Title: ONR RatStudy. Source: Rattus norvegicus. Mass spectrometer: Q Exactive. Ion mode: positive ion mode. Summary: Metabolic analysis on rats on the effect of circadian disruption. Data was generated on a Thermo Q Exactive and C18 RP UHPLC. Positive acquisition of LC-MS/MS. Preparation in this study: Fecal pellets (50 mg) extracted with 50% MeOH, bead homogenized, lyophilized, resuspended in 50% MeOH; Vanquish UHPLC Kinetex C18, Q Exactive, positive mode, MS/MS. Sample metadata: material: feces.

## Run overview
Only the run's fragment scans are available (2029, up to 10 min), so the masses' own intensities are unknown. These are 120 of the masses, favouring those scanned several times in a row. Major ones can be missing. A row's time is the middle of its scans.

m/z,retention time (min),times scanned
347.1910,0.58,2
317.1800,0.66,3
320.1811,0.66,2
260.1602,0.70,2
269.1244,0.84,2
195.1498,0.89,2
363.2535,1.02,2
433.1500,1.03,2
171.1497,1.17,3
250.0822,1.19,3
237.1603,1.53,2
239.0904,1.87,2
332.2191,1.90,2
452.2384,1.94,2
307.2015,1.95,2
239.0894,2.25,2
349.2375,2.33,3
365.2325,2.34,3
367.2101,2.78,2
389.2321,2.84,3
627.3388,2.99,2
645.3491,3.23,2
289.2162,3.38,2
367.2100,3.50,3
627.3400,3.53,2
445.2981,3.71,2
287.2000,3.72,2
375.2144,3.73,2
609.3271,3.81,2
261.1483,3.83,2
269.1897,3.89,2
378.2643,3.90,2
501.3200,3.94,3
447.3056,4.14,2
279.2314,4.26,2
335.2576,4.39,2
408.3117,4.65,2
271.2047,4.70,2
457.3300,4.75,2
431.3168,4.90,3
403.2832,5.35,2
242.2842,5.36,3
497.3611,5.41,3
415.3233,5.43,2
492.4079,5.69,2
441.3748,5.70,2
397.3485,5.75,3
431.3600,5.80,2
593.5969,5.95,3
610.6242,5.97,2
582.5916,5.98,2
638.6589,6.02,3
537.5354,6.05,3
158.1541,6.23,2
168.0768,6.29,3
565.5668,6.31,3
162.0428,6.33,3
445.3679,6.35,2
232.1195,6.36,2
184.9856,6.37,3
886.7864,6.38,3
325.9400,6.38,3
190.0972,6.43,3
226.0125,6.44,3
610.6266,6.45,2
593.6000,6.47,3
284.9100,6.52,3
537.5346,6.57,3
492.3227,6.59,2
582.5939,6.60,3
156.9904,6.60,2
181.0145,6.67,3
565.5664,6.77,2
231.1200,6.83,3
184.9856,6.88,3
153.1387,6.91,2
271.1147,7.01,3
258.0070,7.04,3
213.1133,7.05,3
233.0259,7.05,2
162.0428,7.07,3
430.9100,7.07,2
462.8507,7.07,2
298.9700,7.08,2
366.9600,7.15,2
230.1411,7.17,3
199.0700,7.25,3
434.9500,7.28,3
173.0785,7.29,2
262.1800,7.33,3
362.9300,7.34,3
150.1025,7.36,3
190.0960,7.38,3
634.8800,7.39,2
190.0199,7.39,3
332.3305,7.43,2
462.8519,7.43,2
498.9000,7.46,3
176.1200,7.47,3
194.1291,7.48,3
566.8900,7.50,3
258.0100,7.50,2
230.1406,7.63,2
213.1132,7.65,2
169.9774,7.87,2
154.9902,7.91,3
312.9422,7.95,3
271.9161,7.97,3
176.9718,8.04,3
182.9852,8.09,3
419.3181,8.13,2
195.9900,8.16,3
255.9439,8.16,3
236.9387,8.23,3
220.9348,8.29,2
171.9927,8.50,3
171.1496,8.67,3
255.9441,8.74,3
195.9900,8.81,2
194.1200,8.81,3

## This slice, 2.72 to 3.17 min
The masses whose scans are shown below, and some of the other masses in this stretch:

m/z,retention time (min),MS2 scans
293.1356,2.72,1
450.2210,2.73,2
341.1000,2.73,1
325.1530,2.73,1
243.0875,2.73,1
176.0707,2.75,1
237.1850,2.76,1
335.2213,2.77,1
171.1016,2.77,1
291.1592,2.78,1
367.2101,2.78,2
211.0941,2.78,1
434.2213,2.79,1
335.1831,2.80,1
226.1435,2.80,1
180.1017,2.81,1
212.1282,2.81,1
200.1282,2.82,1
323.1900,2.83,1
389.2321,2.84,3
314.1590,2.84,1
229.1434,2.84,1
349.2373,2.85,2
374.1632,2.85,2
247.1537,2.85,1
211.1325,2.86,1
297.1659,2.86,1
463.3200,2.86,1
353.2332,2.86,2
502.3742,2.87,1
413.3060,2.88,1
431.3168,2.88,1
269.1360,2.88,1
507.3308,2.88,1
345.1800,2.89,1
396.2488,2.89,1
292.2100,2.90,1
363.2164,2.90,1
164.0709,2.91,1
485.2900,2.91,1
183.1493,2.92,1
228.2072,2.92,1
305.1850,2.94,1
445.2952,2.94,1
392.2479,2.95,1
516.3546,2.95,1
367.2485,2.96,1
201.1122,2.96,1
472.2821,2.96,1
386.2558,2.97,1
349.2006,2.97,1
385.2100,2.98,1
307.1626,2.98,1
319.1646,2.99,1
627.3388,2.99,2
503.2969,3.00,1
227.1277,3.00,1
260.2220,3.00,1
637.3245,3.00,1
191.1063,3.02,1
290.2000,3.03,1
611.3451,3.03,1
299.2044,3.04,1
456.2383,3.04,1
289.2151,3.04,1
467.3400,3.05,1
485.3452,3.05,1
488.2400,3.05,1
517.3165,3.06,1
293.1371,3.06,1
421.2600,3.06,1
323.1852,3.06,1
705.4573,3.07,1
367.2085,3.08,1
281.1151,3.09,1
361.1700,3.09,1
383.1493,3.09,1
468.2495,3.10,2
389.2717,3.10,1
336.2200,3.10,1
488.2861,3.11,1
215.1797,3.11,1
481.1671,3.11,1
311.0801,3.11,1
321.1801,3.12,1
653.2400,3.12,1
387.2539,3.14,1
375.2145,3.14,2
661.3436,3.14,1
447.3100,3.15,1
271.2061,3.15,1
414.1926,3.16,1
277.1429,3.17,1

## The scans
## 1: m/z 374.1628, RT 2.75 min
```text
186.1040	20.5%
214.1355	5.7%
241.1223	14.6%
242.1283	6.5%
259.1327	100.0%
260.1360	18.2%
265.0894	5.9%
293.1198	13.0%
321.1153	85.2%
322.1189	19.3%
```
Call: C17H28NO6S+; most likely C17H24O6S as [M+NH4]+. No structure assigned. (p = 0.95).
Peak formulas, by exact mass: 321.1153 C17H21O4S+ loss of 2 H2O + NH3; 293.1198 C16H21O3S+; 265.0894 C14H17O3S+; 259.1327 C16H19O3+; 241.1223 C16H17O2+; 186.1040 C13H14O+•

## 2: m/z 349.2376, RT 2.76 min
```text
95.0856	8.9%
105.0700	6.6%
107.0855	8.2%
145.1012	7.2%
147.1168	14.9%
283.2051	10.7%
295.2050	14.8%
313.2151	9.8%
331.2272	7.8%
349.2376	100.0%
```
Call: [M+H]+ of C21H32O4; best candidate, uncertain: Alfadolone, CC12CC(=O)C3C(CCC4CC(O)CCC43C)C1CCC2C(=O)CO. (p = 0.52).
Peak formulas, by exact mass: 349.2376 C21H33O4+ (precursor); 331.2272 C21H31O3+ loss of H2O; 313.2151 C21H29O2+ loss of 2 H2O; 295.2050 C21H27O+ loss of 3 H2O; 283.2051 C20H27O+; 147.1168 C11H15+; 145.1012 C11H13+; 107.0855 C8H11+; 105.0700 C8H9+; 95.0856 C7H11+
Ranked candidates for C21H32O4 [M+H]+: 52% Alfadolone, CC12CC(=O)C3C(CCC4CC(O)CCC43C)C1CCC2C(=O)CO; 8% CC(=O)C1(O)CCC2C3CCC4CC(O)CCC4(C)C3C(=O)CC21C; 40% something else

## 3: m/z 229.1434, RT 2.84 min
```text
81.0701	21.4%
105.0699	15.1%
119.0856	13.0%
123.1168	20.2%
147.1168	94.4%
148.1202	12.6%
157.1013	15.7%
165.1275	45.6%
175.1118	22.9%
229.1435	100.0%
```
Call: Tentative: FA 12:2;O2 (C12H20O4, [M+H]+).
Peak formulas, by exact mass: 229.1435 C12H21O4+ (precursor); 175.1118 C12H15O+ loss of 3 H2O; 165.1275 C11H17O+ loss of CH2O2 + H2O; 157.1013 C12H13+; 147.1168 C11H15+; 123.1168 C9H15+; 119.0856 C9H11+; 105.0699 C8H9+; 81.0701 C6H9+

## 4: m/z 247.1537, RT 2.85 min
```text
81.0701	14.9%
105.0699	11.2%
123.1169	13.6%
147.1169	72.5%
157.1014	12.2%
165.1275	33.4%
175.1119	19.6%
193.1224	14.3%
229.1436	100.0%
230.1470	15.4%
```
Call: C12H23O5+; most likely C12H22O5 as [M+H]+. No structure assigned. (p = 0.99).
Peak formulas, by exact mass: 229.1436 C12H21O4+ loss of H2O; 193.1224 C12H17O2+ loss of 3 H2O; 175.1119 C12H15O+; 165.1275 C11H17O+; 157.1014 C12H13+; 147.1169 C11H15+; 123.1169 C9H15+; 105.0699 C8H9+; 81.0701 C6H9+
Ranked candidates for C12H22O5 [M+H]+: 43% 3-hydroxydodecanedioic acid, O=C(O)CCCCCCCCC(O)CC(=O)O; 8% 6-hydroxydodecanedioic acid, O=C(O)CCCCCC(O)CCCCC(=O)O; 5% 5-hydroxydodecanedioic acid, O=C(O)CCCCCCC(O)CCCC(=O)O; 44% something else

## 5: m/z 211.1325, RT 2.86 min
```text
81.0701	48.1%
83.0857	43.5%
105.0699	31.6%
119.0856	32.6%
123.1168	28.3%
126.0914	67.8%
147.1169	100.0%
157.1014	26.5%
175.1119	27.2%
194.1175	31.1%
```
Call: Appears at about the same time as scan 3, and together they fit one molecule, C12H20O4, as [M+H]+ there and [M+H-H2O]+ here. So this ion is probably C12H19O3+.
Peak formulas, by exact mass: 175.1119 C12H15O+ loss of 2 H2O; 157.1014 C12H13+ loss of 3 H2O; 147.1169 C11H15+ loss of CH2O2 + H2O; 123.1168 C9H15+ loss of C3H4O3; 119.0856 C9H11+ loss of C3H8O3; 105.0699 C8H9+; 83.0857 C6H11+; 81.0701 C6H9+

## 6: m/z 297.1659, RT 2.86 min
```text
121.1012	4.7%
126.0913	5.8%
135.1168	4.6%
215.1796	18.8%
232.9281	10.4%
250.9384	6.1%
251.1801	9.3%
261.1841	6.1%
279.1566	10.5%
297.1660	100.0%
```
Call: Best ion formula, uncertain: C14H26NaO5+. Another ion of the same compound would help confirm this.

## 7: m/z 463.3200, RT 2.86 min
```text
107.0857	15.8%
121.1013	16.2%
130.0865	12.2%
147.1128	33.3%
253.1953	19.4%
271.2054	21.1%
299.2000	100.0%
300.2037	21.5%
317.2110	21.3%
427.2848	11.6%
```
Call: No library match. No confident formula. Fragments with one fitting formula: 121.1013 C9H13+, 107.0857 C8H11+.

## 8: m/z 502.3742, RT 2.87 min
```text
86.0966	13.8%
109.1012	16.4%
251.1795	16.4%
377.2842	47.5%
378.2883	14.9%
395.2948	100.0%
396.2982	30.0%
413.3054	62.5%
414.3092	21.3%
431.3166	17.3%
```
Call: C27H52NO7+; most likely C27H48O7 as [M+NH4]+. No structure assigned.

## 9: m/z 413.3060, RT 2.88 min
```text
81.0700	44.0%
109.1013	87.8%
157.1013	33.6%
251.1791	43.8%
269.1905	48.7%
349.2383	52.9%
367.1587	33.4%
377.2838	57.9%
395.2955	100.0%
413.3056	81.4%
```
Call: Level 4: C27H41O3+.
Peak formulas, by exact mass: 413.3056 C27H41O3+ (precursor); 395.2955 C27H39O2+ loss of H2O; 377.2838 C27H37O+ loss of 2 H2O; 269.1905 C19H25O+; 251.1791 C19H23+; 157.1013 C12H13+; 109.1013 C8H13+; 81.0700 C6H9+

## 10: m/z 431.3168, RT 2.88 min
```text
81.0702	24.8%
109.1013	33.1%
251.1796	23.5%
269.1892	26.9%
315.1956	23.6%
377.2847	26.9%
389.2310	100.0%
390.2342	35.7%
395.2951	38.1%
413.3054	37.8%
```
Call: Ion formula C27H43O4+; adduct and structure open. (p = 1.00). Likely class: Steroids and steroid derivatives.
Peak formulas, by exact mass: 413.3054 C27H41O3+ loss of H2O; 395.2951 C27H39O2+ loss of 2 H2O; 377.2847 C27H37O+ loss of 3 H2O; 315.1956 C20H27O3+; 269.1892 C19H25O+; 109.1013 C8H13+; 81.0702 C6H9+

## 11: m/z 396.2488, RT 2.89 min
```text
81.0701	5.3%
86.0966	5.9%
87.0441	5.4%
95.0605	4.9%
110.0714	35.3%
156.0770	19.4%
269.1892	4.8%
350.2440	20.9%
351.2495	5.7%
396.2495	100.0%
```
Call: C20H34N3O5+; most likely C20H33N3O5 as [M+H]+. No structure assigned. (p = 0.92).
Peak formulas, by exact mass: 396.2495 C20H34N3O5+ (precursor); 350.2440 C19H32N3O3+ loss of CH2O2; 269.1892 C19H25O+; 156.0770 C6H10N3O2+; 110.0714 C5H8N3+; 95.0605 C5H7N2+; 87.0441 C4H7O2+; 86.0966 C5H12N+; 81.0701 C6H9+
Ranked candidates for C20H33N3O5 [M+H]+: 15% O=C(O)CCCCCCCCCCCCC(=O)NC(Cc1cnc[nH]1)C(=O)O (in silico); 3% CCCCCCCCCCOC(=O)CCC(=O)NC(Cc1cnc[nH]1)C(=O)O (in silico); 82% something else

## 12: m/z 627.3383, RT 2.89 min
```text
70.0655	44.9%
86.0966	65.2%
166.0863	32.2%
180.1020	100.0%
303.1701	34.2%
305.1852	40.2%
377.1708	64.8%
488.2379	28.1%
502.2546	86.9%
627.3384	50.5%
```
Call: C33H47N4O8+; most likely C33H46N4O8 as [M+H]+. No structure assigned. (p = 0.91). Likely class: Tetrapyrroles and derivatives.
Peak formulas, by exact mass: 627.3384 C33H47N4O8+ (precursor); 502.2546 C26H36N3O7+; 488.2379 C25H34N3O7+; 377.1708 C19H25N2O6+; 305.1852 C17H25N2O3+; 303.1701 C17H23N2O3+; 180.1020 C10H14NO2+; 166.0863 C9H12NO2+; 86.0966 C5H12N+; 70.0655 C4H8N+

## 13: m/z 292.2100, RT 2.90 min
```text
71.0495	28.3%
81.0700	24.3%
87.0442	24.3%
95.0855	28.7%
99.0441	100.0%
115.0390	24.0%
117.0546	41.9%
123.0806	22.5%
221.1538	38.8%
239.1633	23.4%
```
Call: Tentatively the lipid FA 14:1;O3 (C14H26O5, [M+NH4]+). (p = 0.69).
Peak formulas, by exact mass: 239.1633 C14H23O3+ loss of 2 H2O + NH3; 221.1538 C14H21O2+; 123.0806 C8H11O+; 117.0546 C5H9O3+; 115.0390 C5H7O3+; 99.0441 C5H7O2+; 95.0855 C7H11+; 87.0442 C4H7O2+; 81.0700 C6H9+; 71.0495 C4H7O+

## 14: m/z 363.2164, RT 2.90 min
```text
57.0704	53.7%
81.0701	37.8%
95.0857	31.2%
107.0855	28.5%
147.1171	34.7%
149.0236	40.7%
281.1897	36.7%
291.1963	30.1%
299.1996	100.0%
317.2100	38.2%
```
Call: Formula only (level 4): C21H30O5, [M+H]+.
Peak formulas, by exact mass: 317.2100 C20H29O3+ loss of CH2O2; 299.1996 C20H27O2+ loss of CH2O2 + H2O; 291.1963 C18H27O3+ loss of C3H4O2; 281.1897 C20H25O+; 149.0236 C8H5O3+; 147.1171 C11H15+; 107.0855 C8H11+; 95.0857 C7H11+; 81.0701 C6H9+; 57.0704 C4H9+

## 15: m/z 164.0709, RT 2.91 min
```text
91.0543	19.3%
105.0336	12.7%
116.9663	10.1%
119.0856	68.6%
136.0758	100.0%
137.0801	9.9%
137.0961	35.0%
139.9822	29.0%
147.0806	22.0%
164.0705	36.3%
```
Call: Ion formula C9H10NO2+; adduct and structure open.

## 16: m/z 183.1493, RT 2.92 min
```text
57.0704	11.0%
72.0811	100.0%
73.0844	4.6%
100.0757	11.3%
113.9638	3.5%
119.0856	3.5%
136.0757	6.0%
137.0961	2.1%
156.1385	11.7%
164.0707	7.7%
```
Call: Ion formula C10H19N2O+; adduct and structure open. (p = 1.00).
Peak formulas, by exact mass: 156.1385 C9H18NO+ loss of HCN; 100.0757 C5H10NO+ loss of C5H9N; 72.0811 C4H10N+; 57.0704 C4H9+

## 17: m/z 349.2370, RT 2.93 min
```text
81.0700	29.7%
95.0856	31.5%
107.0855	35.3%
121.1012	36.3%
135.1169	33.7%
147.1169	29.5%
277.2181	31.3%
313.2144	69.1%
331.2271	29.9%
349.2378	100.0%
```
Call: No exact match. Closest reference: cholic acid, CC(CCC(=O)O)C1CCC2C3C(O)CC4CC(O)CCC4(C)C3CC(O)C12C ([M+H-H2O]+ 391.2843), shifted by -42.0470 (-C3H6). That gives C21H33O4+. The scaffold is a hypothesis.
Peak formulas, by exact mass: 349.2378 C21H33O4+ (precursor); 331.2271 C21H31O3+ loss of H2O; 313.2144 C21H29O2+ loss of 2 H2O; 147.1169 C11H15+; 135.1169 C10H15+; 121.1012 C9H13+; 107.0855 C8H11+; 95.0856 C7H11+; 81.0700 C6H9+

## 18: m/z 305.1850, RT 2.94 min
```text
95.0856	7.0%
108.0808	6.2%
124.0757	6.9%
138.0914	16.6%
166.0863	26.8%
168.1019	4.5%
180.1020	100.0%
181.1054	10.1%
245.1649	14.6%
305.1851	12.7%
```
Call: Ion formula C17H25N2O3+; adduct and structure open. (p = 0.98).
Peak formulas, by exact mass: 305.1851 C17H25N2O3+ (precursor); 245.1649 C15H21N2O+ loss of C2H4O2; 180.1020 C10H14NO2+; 168.1019 C9H14NO2+; 166.0863 C9H12NO2+; 138.0914 C8H12NO+; 124.0757 C7H10NO+; 108.0808 C7H10N+; 95.0856 C7H11+

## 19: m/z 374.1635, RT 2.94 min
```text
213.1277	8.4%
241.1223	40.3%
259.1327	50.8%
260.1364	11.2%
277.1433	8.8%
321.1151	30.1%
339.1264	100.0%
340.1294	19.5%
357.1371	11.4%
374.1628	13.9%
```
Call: C17H28NO6S+; most likely C17H24O6S as [M+NH4]+. No structure assigned. (p = 0.97).
Peak formulas, by exact mass: 374.1628 C17H28NO6S+ (precursor); 357.1371 C17H25O6S+ loss of NH3; 339.1264 C17H23O5S+ loss of H2O + NH3; 321.1151 C17H21O4S+ loss of 2 H2O + NH3; 277.1433 C16H21O4+; 259.1327 C16H19O3+; 241.1223 C16H17O2+; 213.1277 C15H17O+

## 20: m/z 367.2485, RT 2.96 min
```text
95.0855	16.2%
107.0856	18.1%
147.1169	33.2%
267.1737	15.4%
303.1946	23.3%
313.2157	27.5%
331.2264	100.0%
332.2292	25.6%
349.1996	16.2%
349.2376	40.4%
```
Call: Ion formula C21H35O5+; adduct and structure open. (p = 1.00). Likely class: Steroids and steroid derivatives.
Peak formulas, by exact mass: 349.2376 C21H33O4+ loss of H2O; 331.2264 C21H31O3+ loss of 2 H2O; 313.2157 C21H29O2+ loss of 3 H2O; 303.1946 C19H27O3+; 267.1737 C19H23O+; 147.1169 C11H15+; 107.0856 C8H11+; 95.0855 C7H11+

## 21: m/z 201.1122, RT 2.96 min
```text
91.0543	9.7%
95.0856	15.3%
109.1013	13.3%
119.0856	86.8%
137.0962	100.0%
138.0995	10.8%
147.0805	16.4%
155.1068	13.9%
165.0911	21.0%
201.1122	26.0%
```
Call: Ion formula C10H17O4+; adduct and structure open. (p = 1.00).
Peak formulas, by exact mass: 201.1122 C10H17O4+ (precursor); 165.0911 C10H13O2+ loss of 2 H2O; 155.1068 C9H15O2+ loss of CH2O2; 147.0805 C10H11O+ loss of 3 H2O; 137.0962 C9H13O+ loss of CH2O2 + H2O; 119.0856 C9H11+; 109.1013 C8H13+ loss of C2H4O4; 95.0856 C7H11+; 91.0543 C7H7+

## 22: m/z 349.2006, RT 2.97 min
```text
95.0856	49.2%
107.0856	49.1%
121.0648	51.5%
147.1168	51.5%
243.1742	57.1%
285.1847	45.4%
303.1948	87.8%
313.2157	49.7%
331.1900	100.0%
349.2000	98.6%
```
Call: Ion formula C20H29O5+; adduct and structure open. (p = 1.00).
Peak formulas, by exact mass: 349.2000 C20H29O5+ (precursor); 331.1900 C20H27O4+ loss of H2O; 303.1948 C19H27O3+ loss of CH2O2; 285.1847 C19H25O2+ loss of CH2O2 + H2O; 243.1742 C17H23O+; 147.1168 C11H15+; 121.0648 C8H9O+; 107.0856 C8H11+; 95.0856 C7H11+

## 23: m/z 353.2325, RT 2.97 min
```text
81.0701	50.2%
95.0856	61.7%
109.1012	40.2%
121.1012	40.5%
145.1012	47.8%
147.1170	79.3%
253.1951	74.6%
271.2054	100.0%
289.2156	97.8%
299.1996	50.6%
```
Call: C20H33O5+; most likely C20H32O5 as [M+H]+. No structure assigned. (p = 0.97).
Peak formulas, by exact mass: 299.1996 C20H27O2+ loss of 3 H2O; 289.2156 C19H29O2+ loss of CH2O2 + H2O; 271.2054 C19H27O+; 253.1951 C19H25+; 147.1170 C11H15+; 145.1012 C11H13+; 121.1012 C9H13+; 109.1012 C8H13+; 95.0856 C7H11+; 81.0701 C6H9+

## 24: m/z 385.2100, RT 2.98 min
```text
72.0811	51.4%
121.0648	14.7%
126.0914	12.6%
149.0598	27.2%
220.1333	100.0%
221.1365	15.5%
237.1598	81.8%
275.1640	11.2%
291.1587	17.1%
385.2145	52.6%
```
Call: Ion formula C22H29N2O4+; adduct and structure open. (p = 0.98).
Peak formulas, by exact mass: 385.2145 C22H29N2O4+ (precursor); 291.1587 C17H23O4+ loss of C5H6N2; 275.1640 C17H23O3+; 237.1598 C13H21N2O2+; 220.1333 C13H18NO2+; 149.0598 C9H9O2+; 126.0914 C7H12NO+; 121.0648 C8H9O+; 72.0811 C4H10N+

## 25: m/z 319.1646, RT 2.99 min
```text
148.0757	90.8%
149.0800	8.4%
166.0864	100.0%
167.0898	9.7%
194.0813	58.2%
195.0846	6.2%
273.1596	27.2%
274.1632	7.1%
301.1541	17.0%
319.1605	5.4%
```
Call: C17H23N2O4+; most likely C17H22N2O4 as [M+H]+. No structure assigned. (p = 0.92).
Peak formulas, by exact mass: 301.1541 C17H21N2O3+ loss of H2O; 273.1596 C16H21N2O2+ loss of CH2O2; 194.0813 C10H12NO3+; 166.0864 C9H12NO2+; 148.0757 C9H10NO+

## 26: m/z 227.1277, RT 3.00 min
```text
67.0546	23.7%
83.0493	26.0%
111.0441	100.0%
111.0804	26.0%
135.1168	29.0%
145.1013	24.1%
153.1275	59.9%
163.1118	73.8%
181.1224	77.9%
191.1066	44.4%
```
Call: C12H19O4+; most likely C12H18O4 as [M+H]+. No structure assigned. (p = 0.84).
Peak formulas, by exact mass: 191.1066 C12H15O2+ loss of 2 H2O; 181.1224 C11H17O2+ loss of CH2O2; 163.1118 C11H15O+ loss of CH2O2 + H2O; 153.1275 C10H17O+ loss of C2H2O3; 145.1013 C11H13+; 135.1168 C10H15+ loss of C2H4O4; 111.0804 C7H11O+; 111.0441 C6H7O2+; 83.0493 C5H7O+; 67.0546 C5H7+

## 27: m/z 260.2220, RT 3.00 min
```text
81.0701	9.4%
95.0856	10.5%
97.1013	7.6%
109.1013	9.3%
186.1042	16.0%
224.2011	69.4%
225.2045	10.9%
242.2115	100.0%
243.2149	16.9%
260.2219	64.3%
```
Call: C14H30NO3+; most likely C14H29NO3 as [M+H]+. No structure assigned. (p = 0.98). Likely class: Fatty Acyls.
Peak formulas, by exact mass: 260.2219 C14H30NO3+ (precursor); 242.2115 C14H28NO2+ loss of H2O; 224.2011 C14H26NO+ loss of 2 H2O; 109.1013 C8H13+; 97.1013 C7H13+; 95.0856 C7H11+; 81.0701 C6H9+

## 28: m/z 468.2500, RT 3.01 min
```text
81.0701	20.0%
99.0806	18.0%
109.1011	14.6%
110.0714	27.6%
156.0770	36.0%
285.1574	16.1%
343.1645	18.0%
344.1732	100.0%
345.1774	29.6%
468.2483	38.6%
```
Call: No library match. Formula candidates: C26H34N3O5+ 0.15. Fragments with one fitting formula: 109.1011 C8H13+, 81.0701 C6H9+.

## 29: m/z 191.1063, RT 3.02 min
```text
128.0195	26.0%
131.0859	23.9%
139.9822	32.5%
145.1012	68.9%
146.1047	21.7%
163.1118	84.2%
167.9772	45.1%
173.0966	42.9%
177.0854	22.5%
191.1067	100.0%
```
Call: Comes out with scan 26, and the two masses fit one molecule, C12H18O4, as [M+H]+ there and [M+H-2H2O]+ here. That would make the ion C12H15O2+.
Peak formulas, by exact mass: 191.1067 C12H15O2+ (precursor); 173.0966 C12H13O+ loss of H2O; 163.1118 C11H15O+ loss of CO; 145.1012 C11H13+ loss of CH2O2; 131.0859 C10H11+ loss of C2H4O2

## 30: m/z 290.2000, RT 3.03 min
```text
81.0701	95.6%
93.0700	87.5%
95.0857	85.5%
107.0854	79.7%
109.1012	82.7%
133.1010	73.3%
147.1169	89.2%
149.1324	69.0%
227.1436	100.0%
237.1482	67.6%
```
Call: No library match. No confident formula. Fragments with one fitting formula: 109.1012 C8H13+, 95.0857 C7H11+, 81.0701 C6H9+.

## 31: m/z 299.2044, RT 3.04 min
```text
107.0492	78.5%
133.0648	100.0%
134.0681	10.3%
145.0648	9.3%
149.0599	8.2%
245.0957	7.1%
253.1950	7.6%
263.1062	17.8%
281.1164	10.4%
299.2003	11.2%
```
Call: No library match. No confident formula.

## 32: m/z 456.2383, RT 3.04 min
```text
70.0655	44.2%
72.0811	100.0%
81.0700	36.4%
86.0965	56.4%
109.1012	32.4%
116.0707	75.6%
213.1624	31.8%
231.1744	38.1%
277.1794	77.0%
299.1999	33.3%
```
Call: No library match. Formula candidates: C26H34NO6+ 0.57. If C26H34NO6+: peaks explained: 299.1999 C20H27O2+, 277.1794 C17H25O3+, 231.1744 C16H23O+, 213.1624 C16H21+, 116.0707 C5H10NO2+, 109.1012 C8H13+, 86.0965 C5H12N+, 81.0700 C6H9+, 72.0811 C4H10N+, 70.0655 C4H8N+.

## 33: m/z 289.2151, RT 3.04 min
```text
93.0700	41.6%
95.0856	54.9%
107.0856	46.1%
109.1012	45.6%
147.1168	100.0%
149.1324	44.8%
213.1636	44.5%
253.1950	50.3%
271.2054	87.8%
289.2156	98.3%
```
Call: Ion formula C19H29O2+; adduct and structure open. (p = 1.00).
Peak formulas, by exact mass: 289.2156 C19H29O2+ (precursor); 271.2054 C19H27O+ loss of H2O; 253.1950 C19H25+ loss of 2 H2O; 213.1636 C16H21+ loss of C3H8O2; 149.1324 C11H17+; 147.1168 C11H15+; 109.1012 C8H13+; 107.0856 C8H11+; 95.0856 C7H11+; 93.0700 C7H9+

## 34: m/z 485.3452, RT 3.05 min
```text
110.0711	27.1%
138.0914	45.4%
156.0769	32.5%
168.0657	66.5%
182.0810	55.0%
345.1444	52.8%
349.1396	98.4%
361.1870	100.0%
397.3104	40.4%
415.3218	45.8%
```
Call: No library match. No confident formula.

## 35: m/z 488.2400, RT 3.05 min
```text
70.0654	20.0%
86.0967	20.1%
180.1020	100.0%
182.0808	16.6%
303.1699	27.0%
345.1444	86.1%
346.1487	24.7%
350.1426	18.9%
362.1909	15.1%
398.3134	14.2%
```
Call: Best ion formula, uncertain: C25H34N3O7+. This scan alone may not settle the call. (p = 0.69).
Peak formulas, by exact mass: 362.1909 C15H28N3O7+; 345.1444 C18H21N2O5+; 303.1699 C17H23N2O3+; 182.0808 C9H12NO3+; 180.1020 C10H14NO2+; 86.0967 C5H12N+; 70.0654 C4H8N+

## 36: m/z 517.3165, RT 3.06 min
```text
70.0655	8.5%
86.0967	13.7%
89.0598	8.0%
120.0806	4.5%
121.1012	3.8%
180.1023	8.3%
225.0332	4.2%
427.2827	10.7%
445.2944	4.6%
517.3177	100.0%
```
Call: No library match. No confident formula. Fragments with one fitting formula: 121.1012 C9H13+, 120.0806 C8H10N+, 89.0598 C4H9O2+, 86.0967 C5H12N+, 70.0655 C4H8N+. Commonly read as 120.0806 (phenylalanine immonium), 89.0598 (polyethylene glycol unit), 86.0967 (leucine or isoleucine immonium), though other structures fit.

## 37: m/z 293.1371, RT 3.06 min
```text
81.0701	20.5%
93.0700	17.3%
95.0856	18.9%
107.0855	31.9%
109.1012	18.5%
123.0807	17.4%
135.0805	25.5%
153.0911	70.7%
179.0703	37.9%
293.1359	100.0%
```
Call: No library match. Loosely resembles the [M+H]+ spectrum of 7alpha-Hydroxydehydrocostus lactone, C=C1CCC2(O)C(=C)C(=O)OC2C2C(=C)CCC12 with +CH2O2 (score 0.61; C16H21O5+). Formula candidates: C16H21O5+ 0.86. Top candidate: [M+H]+ of C16H20O5. If C16H21O5+: fragments: 179.0703 C10H11O3+, 153.0911 C9H13O2+, 135.0805 C9H11O+, 123.0807 C8H11O+, 109.1012 C8H13+, 107.0855 C8H11+, 95.0856 C7H11+, 93.0700 C7H9+, 81.0701 C6H9+.

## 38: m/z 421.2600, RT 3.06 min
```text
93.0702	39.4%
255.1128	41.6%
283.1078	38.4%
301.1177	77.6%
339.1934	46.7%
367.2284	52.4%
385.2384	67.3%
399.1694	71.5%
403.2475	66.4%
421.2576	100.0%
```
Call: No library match. No confident formula. Mass differences fit 2 H2O to 385.2384, 3 H2O to 367.2284. Fragments with one fitting formula: 93.0702 C7H9+.

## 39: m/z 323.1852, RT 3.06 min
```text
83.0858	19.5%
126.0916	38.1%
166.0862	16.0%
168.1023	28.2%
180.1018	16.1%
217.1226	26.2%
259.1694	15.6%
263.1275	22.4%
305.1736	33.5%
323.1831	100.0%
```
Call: Best ion formula, uncertain: C18H27O5+. This scan alone may not settle the call. (p = 0.69).
Peak formulas, by exact mass: 323.1831 C18H27O5+ (precursor); 305.1736 C18H25O4+ loss of H2O; 263.1275 C15H19O4+ loss of C3H8O; 259.1694 C17H23O2+ loss of CH2O2 + H2O; 217.1226 C14H17O2+; 83.0858 C6H11+

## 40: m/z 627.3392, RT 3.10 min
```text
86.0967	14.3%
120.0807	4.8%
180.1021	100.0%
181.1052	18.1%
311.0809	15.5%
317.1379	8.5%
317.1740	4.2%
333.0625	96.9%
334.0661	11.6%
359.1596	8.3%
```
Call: Best ion formula, uncertain: C33H47N4O8+. (p = 0.70). Likely class: Tetrapyrroles and derivatives.
Peak formulas, by exact mass: 359.1596 C19H23N2O5+; 311.0809 C20H11N2O2+; 180.1021 C10H14NO2+; 120.0807 C8H10N+; 86.0967 C5H12N+

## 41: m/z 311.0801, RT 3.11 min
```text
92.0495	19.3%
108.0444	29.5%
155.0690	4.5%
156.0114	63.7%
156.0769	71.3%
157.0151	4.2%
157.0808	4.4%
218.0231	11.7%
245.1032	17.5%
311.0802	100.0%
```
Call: Level 2: Sulfadimethoxine | C12H14N4O4S | [M+H]+ | COc1cc(NS(=O)(=O)c2ccc(N)cc2)nc(OC)n1 The spectrum does not separate it from Sulfadoxine (COc1ncnc(NS(=O)(=O)c2ccc(N)cc2)c1OC). Compound class: Benzene and substituted derivatives.
Peak formulas, by exact mass: 311.0802 C12H15N4O4S+ (precursor); 245.1032 C12H13N4O2+ loss of H2O2S; 218.0231 C6H8N3O4S+ loss of C6H7N; 156.0769 C6H10N3O2+; 156.0114 C6H6NO2S+; 108.0444 C6H6NO+; 92.0495 C6H6N+

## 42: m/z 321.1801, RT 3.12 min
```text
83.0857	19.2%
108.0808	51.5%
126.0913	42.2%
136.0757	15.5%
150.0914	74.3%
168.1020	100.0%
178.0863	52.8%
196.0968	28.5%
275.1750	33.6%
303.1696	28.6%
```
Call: C17H25N2O4+; most likely C17H24N2O4 as [M+H]+. No structure assigned. (p = 0.92).
Peak formulas, by exact mass: 303.1696 C17H23N2O3+ loss of H2O; 275.1750 C16H23N2O2+ loss of CH2O2; 196.0968 C10H14NO3+; 178.0863 C10H12NO2+; 168.1020 C9H14NO2+; 150.0914 C9H12NO+; 136.0757 C8H10NO+; 126.0913 C7H12NO+; 108.0808 C7H10N+; 83.0857 C6H11+

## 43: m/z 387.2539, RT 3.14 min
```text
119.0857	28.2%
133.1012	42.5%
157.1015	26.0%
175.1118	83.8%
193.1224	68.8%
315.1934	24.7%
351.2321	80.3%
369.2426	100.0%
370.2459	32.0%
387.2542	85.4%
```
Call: Ion formula C24H35O4+; adduct and structure open. (p = 1.00).
Peak formulas, by exact mass: 387.2542 C24H35O4+ (precursor); 369.2426 C24H33O3+ loss of H2O; 351.2321 C24H31O2+ loss of 2 H2O; 315.1934 C20H27O3+ loss of C4H8O; 193.1224 C12H17O2+; 175.1118 C12H15O+; 157.1015 C12H13+; 133.1012 C10H13+; 119.0857 C9H11+

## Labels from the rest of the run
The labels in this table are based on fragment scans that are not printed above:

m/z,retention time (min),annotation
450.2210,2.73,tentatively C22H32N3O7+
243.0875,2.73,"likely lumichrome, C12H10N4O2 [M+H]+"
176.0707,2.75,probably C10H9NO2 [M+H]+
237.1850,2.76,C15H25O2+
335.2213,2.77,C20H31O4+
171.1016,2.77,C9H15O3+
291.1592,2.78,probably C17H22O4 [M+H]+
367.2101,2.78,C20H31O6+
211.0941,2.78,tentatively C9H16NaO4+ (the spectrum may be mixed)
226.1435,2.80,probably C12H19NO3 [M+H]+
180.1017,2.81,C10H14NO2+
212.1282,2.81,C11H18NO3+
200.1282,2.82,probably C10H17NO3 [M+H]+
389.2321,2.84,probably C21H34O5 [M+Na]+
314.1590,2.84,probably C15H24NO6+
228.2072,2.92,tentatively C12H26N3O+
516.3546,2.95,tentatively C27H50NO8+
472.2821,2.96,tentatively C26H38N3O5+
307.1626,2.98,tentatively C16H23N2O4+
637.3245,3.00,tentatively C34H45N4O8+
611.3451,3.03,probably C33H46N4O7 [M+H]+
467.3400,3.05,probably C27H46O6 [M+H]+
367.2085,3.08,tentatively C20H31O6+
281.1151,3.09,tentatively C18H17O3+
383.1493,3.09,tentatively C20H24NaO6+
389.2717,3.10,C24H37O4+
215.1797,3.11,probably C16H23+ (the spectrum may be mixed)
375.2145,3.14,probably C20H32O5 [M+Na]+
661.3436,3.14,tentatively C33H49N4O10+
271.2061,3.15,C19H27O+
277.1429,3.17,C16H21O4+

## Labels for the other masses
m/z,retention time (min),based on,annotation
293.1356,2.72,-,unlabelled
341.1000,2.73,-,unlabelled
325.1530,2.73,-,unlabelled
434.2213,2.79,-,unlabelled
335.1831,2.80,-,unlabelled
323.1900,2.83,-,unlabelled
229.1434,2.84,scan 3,"tentatively FA 12:2;O2 or an isomer, C12H20O4 [M+H]+"
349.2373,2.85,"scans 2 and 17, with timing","tentatively Alfadolone, C21H32O4 [M+H]+, though it may just be [M+H-H2O]+ of the molecule that gives 389.2321 (C21H34O5)"
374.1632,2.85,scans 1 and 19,probably C17H24O6S [M+NH4]+
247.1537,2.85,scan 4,probably C12H22O5 [M+H]+
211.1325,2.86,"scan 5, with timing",probably [M+H-H2O]+ of the molecule that gives 229.1434 (tentatively FA 12:2;O2 or an isomer)
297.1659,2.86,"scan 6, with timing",probably [M+Na]+ of the molecule that gives 292.2100 (tentatively FA 14:1;O3)
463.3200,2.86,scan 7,unlabelled
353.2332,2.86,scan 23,probably C20H32O5 [M+H]+
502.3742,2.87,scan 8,probably C27H48O7 [M+NH4]+
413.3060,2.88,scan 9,C27H41O3+
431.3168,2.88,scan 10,C27H43O4+
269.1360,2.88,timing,probably [M+Na]+ of the molecule that gives 247.1537 (C12H22O5)
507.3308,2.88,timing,probably [M+Na]+ of the molecule that gives 502.3742 (C27H48O7)
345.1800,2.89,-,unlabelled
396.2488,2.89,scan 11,probably C20H33N3O5 [M+H]+
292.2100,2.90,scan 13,"tentatively FA 14:1;O3, C14H26O5 [M+NH4]+"
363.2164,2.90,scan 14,probably C21H30O5 [M+H]+
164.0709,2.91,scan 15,probably C9H10NO2+
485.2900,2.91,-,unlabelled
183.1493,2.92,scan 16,C10H19N2O+
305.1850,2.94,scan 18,C17H25N2O3+
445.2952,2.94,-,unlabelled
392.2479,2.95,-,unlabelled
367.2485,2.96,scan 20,C21H35O5+
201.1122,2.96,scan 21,C10H17O4+
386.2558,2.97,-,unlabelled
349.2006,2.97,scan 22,C20H29O5+
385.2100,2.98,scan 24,C22H29N2O4+
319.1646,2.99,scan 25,probably C17H22N2O4 [M+H]+
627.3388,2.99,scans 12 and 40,probably C33H46N4O8 [M+H]+
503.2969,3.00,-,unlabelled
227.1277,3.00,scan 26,probably C12H18O4 [M+H]+
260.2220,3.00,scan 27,probably C14H29NO3 [M+H]+
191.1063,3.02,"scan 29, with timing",probably [M+H-2H2O]+ of the molecule that gives 227.1277 (C12H18O4)
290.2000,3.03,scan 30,unlabelled
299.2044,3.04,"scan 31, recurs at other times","unlabelled (perhaps background, or a peak's tail)"
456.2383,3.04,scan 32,unlabelled
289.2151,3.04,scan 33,C19H29O2+
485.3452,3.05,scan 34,unlabelled
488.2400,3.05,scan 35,tentatively C25H34N3O7+
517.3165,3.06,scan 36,unlabelled
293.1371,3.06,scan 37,unlabelled
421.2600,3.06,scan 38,unlabelled
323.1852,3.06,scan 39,tentatively C18H27O5+
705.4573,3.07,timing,probably [2M+H]+ of the molecule that gives 375.2145 (C20H32O5)
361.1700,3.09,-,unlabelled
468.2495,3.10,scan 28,unlabelled
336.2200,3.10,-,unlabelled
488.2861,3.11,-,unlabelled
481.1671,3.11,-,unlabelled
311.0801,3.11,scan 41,"putatively Sulfadimethoxine or an isomer, C12H14N4O4S [M+H]+, often an added standard"
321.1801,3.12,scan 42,probably C17H24N2O4 [M+H]+
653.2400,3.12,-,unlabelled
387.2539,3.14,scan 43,C24H35O4+
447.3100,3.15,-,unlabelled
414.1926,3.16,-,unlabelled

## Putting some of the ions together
- At 2.84 min, 2 masses probably come from one molecule, tentatively FA 12:2;O2 or an isomer (C12H20O4): 229.1434 [M+H]+ and 211.1325 [M+H-H2O]+.
- At 2.85 min, 2 masses probably come from one molecule, C12H22O5: 247.1537 [M+H]+ and 269.1360 [M+Na]+.
- At 2.87 min, 2 masses probably come from one molecule, C27H48O7: 502.3742 [M+NH4]+ and 507.3308 [M+Na]+.
- At 2.90 min, 2 masses probably come from one molecule, tentatively FA 14:1;O3 (C14H26O5): 292.2100 [M+NH4]+ and 297.1659 [M+Na]+.
- At 3.00 min, 2 masses probably come from one molecule, C12H18O4: 227.1277 [M+H]+ and 191.1063 [M+H-2H2O]+.
- At 3.14 min, 2 masses probably come from one molecule, C20H32O5: 375.2145 [M+Na]+ and 705.4573 [2M+H]+.